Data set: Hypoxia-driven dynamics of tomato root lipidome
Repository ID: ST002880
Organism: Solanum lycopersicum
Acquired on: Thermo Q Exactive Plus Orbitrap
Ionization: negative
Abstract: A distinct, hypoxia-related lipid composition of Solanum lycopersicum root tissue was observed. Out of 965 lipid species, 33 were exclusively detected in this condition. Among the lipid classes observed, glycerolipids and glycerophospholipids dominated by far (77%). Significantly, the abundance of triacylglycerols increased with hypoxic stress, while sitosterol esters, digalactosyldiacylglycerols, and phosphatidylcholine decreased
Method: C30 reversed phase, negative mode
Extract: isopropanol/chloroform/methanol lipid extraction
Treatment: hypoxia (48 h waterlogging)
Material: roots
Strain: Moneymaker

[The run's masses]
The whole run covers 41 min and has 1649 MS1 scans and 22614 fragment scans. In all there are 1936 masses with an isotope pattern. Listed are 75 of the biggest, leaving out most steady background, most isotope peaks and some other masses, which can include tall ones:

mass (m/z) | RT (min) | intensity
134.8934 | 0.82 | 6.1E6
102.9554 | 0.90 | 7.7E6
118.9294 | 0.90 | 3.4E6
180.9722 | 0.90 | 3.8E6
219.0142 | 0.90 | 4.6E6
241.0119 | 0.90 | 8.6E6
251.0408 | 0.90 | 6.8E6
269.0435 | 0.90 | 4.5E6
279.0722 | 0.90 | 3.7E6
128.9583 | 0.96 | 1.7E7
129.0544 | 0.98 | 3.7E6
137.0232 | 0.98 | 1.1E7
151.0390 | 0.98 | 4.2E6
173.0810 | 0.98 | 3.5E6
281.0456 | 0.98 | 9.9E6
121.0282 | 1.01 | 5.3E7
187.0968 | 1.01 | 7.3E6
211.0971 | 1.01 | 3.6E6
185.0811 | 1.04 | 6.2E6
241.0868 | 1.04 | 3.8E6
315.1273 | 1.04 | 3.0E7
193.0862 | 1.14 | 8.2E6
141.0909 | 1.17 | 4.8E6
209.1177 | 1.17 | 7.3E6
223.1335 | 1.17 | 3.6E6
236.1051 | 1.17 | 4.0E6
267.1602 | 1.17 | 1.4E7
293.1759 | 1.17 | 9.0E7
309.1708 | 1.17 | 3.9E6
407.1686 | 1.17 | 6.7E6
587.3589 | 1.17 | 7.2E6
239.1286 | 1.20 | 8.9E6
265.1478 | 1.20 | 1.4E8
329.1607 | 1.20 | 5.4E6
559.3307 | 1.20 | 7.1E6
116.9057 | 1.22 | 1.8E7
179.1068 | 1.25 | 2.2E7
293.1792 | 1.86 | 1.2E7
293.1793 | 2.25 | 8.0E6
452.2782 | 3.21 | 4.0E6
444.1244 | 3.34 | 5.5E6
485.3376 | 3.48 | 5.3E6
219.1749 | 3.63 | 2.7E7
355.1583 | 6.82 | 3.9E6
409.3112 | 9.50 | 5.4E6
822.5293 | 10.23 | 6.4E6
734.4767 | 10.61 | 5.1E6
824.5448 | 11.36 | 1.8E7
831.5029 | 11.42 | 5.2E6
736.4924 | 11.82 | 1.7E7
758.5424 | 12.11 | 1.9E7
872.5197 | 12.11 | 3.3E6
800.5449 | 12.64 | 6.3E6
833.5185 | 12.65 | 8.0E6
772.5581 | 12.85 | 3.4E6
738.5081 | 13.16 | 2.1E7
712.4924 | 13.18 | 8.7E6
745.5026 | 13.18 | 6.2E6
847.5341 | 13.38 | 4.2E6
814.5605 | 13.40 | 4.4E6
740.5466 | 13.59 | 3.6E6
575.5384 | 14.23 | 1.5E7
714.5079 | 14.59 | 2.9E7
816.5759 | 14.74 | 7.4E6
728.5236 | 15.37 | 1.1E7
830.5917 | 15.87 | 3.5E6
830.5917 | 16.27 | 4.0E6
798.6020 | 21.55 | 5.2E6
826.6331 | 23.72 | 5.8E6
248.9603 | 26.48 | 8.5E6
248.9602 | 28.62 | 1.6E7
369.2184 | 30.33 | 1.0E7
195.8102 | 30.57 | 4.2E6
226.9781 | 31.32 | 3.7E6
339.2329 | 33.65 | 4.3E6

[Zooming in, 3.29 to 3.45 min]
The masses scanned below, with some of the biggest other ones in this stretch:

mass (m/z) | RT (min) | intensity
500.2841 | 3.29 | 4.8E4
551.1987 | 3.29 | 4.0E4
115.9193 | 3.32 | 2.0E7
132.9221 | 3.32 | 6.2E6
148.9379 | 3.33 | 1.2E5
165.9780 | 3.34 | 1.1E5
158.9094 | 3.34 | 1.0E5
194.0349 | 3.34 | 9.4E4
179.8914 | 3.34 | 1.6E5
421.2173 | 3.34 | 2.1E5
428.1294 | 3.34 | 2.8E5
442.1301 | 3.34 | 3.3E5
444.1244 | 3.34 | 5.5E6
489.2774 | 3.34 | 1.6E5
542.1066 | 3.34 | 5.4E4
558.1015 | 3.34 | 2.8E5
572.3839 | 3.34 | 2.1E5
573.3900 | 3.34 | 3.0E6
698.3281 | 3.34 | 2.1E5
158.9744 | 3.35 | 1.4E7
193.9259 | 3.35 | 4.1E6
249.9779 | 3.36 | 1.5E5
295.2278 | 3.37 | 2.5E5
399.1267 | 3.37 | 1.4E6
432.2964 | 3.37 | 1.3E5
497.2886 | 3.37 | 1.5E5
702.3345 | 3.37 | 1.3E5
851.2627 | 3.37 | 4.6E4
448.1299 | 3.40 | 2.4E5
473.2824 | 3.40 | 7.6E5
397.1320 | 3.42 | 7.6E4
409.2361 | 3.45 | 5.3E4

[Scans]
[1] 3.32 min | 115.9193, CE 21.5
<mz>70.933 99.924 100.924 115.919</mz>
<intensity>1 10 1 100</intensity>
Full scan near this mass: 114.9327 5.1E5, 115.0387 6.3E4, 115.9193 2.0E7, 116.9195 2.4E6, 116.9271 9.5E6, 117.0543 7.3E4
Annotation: Reads as inorganic or metal-containing ion. A better scan would help confirm this. (p = 0.78)

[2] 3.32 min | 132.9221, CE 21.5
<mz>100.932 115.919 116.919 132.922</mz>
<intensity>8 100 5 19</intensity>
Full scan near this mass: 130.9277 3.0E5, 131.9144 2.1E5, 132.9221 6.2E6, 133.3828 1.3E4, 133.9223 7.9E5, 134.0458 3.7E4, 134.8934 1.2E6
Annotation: Reads as inorganic or metal-containing ion. A better scan would help confirm this. (p = 0.78)

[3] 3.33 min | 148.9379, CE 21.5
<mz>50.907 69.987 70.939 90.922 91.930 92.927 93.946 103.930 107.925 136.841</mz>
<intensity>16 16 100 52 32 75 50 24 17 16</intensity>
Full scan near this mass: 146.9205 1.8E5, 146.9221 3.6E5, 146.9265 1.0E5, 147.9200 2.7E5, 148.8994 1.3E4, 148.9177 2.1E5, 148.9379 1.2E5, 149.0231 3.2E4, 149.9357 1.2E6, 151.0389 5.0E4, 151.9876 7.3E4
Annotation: Reads as inorganic or metal-containing ion. (p = 0.80) The spectrum may be mixed.

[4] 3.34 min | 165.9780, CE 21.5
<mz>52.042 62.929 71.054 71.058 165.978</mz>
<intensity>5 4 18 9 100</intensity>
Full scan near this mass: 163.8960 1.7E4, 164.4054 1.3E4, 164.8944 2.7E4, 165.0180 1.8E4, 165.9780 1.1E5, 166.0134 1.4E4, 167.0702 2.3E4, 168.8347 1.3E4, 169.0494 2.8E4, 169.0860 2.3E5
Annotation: Reads as inorganic or metal-containing ion. A better scan would help confirm this. (p = 0.78)

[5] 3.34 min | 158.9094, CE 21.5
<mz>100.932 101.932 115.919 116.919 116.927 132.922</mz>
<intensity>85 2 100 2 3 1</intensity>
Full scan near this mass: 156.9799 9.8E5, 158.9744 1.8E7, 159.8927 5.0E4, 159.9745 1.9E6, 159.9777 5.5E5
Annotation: Reads as inorganic or metal-containing ion. (p = 0.80) The spectrum may be mixed.

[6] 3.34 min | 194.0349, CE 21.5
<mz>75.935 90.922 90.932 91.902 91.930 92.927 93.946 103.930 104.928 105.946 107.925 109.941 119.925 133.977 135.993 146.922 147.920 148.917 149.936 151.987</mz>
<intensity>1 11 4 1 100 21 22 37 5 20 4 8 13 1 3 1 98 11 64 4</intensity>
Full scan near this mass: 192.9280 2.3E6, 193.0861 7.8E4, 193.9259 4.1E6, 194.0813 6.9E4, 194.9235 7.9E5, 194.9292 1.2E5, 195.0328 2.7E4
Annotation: Reads as inorganic or metal-containing ion. (p = 0.80) The spectrum may be mixed.

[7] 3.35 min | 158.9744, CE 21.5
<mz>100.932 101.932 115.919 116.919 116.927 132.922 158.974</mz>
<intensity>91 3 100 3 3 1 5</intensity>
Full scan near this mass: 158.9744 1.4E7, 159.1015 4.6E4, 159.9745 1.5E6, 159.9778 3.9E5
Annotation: Reads as inorganic or metal-containing ion. (p = 0.80)

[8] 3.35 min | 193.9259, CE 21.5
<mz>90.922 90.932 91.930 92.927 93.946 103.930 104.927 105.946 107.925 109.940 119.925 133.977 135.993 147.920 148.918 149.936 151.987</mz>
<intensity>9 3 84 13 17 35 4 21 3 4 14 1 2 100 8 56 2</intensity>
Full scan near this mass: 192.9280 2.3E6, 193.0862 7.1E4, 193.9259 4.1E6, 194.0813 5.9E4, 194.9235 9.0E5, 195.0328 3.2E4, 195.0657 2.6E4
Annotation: Reads as inorganic or metal-containing ion. (p = 0.80)

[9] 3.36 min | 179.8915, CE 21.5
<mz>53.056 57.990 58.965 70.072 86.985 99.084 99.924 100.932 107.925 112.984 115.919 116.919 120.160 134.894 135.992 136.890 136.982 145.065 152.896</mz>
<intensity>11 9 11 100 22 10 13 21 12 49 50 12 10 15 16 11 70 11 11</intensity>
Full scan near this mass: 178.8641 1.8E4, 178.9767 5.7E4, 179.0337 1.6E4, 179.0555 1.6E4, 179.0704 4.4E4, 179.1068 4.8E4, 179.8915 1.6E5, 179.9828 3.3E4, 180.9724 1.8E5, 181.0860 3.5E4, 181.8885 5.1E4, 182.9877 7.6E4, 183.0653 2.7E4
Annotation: Reads as inorganic or metal-containing ion. (p = 0.65)

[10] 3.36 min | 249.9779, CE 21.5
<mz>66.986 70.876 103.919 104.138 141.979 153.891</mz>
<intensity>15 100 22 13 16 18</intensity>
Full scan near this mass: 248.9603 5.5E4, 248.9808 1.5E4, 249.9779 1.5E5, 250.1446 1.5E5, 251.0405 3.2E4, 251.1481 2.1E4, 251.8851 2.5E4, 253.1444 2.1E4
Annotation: Reads as inorganic or metal-containing ion. (p = 0.65)

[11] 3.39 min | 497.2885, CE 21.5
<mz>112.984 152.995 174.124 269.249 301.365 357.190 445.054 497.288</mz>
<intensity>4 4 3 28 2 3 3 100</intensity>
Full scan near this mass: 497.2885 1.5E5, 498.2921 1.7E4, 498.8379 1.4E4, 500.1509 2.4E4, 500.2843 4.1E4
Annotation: Best ion formula, uncertain: C23H46O9P-. A better scan would help confirm this. (p = 0.70).
Peak assignments: m/z 152.995 C3H6O5P- | m/z 269.249 C17H33O2- | m/z 497.288 C23H46O9P- (precursor)

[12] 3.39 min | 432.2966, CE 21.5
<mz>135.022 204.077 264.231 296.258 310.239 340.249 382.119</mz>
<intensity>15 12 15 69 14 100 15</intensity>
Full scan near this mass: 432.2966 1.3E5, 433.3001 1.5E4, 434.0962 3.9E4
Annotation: Best ion formula, uncertain: C22H42NO7-.

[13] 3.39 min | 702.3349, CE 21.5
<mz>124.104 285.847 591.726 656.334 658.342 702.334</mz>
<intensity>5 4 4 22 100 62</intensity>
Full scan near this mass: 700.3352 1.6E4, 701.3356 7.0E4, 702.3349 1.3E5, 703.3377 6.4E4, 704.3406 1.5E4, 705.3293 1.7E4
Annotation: Tentative formulas, best first: C42H48F3NO3P-, score 0.82; C37H54NO8P2-, score 0.14. The first would be C42H49F3NO3P as [M-H]-.

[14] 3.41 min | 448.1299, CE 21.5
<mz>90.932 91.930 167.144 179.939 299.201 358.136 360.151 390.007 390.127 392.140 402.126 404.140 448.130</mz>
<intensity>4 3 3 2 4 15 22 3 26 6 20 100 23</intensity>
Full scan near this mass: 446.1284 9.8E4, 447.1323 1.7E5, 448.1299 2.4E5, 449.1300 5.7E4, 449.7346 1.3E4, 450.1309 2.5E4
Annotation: Best ion formula, uncertain: C27H18N3O4-. (p = 0.51).
Peak assignments: m/z 358.136 C25H16N3- (C2H2O4 lost) | m/z 360.151 C25H18N3- (C2O4 lost) | m/z 392.140 C25H18N3O2- (C2O2 lost) | m/z 404.140 C26H18N3O2- (CO2 lost) | m/z 448.130 C27H18N3O4- (precursor)

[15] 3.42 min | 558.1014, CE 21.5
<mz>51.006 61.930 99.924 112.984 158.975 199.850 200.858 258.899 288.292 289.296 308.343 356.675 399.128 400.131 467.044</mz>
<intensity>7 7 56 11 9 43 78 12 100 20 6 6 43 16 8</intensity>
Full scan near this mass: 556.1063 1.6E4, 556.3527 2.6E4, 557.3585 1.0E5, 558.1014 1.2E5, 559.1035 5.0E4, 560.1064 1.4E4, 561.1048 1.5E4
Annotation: Reads as inorganic or metal-containing ion. (p = 0.80)

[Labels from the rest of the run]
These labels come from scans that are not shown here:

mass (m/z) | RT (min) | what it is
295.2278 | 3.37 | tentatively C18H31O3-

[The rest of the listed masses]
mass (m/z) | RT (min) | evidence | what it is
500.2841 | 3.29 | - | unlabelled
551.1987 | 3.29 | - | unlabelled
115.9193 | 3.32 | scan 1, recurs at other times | probably an inorganic or metal-containing ion (perhaps background, or a peak's tail)
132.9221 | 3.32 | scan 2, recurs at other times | probably an inorganic or metal-containing ion (perhaps background, or a peak's tail)
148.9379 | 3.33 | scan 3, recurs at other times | probably an inorganic or metal-containing ion (perhaps background, or a peak's tail)
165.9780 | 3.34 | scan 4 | probably an inorganic or metal-containing ion
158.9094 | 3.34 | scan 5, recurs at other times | probably an inorganic or metal-containing ion (perhaps background, or a peak's tail)
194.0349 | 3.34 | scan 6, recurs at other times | probably an inorganic or metal-containing ion (perhaps background, or a peak's tail)
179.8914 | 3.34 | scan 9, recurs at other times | probably an inorganic or metal-containing ion (perhaps background, or a peak's tail)
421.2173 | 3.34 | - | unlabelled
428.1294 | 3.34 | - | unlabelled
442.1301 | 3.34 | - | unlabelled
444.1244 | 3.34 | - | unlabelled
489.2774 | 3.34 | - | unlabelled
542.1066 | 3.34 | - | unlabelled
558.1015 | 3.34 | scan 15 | probably an inorganic or metal-containing ion
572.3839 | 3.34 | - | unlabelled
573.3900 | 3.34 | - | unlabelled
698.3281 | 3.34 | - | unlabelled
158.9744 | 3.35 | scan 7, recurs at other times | probably an inorganic or metal-containing ion (perhaps background, or a peak's tail)
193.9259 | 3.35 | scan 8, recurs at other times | probably an inorganic or metal-containing ion (perhaps background, or a peak's tail)
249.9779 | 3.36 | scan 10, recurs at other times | probably an inorganic or metal-containing ion (perhaps background, or a peak's tail)
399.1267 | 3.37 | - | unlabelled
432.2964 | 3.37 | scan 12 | tentatively C22H42NO7-
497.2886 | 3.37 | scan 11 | tentatively C23H46O9P-
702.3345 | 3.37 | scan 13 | unlabelled
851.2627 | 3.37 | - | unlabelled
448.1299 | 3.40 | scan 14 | tentatively C27H18N3O4-
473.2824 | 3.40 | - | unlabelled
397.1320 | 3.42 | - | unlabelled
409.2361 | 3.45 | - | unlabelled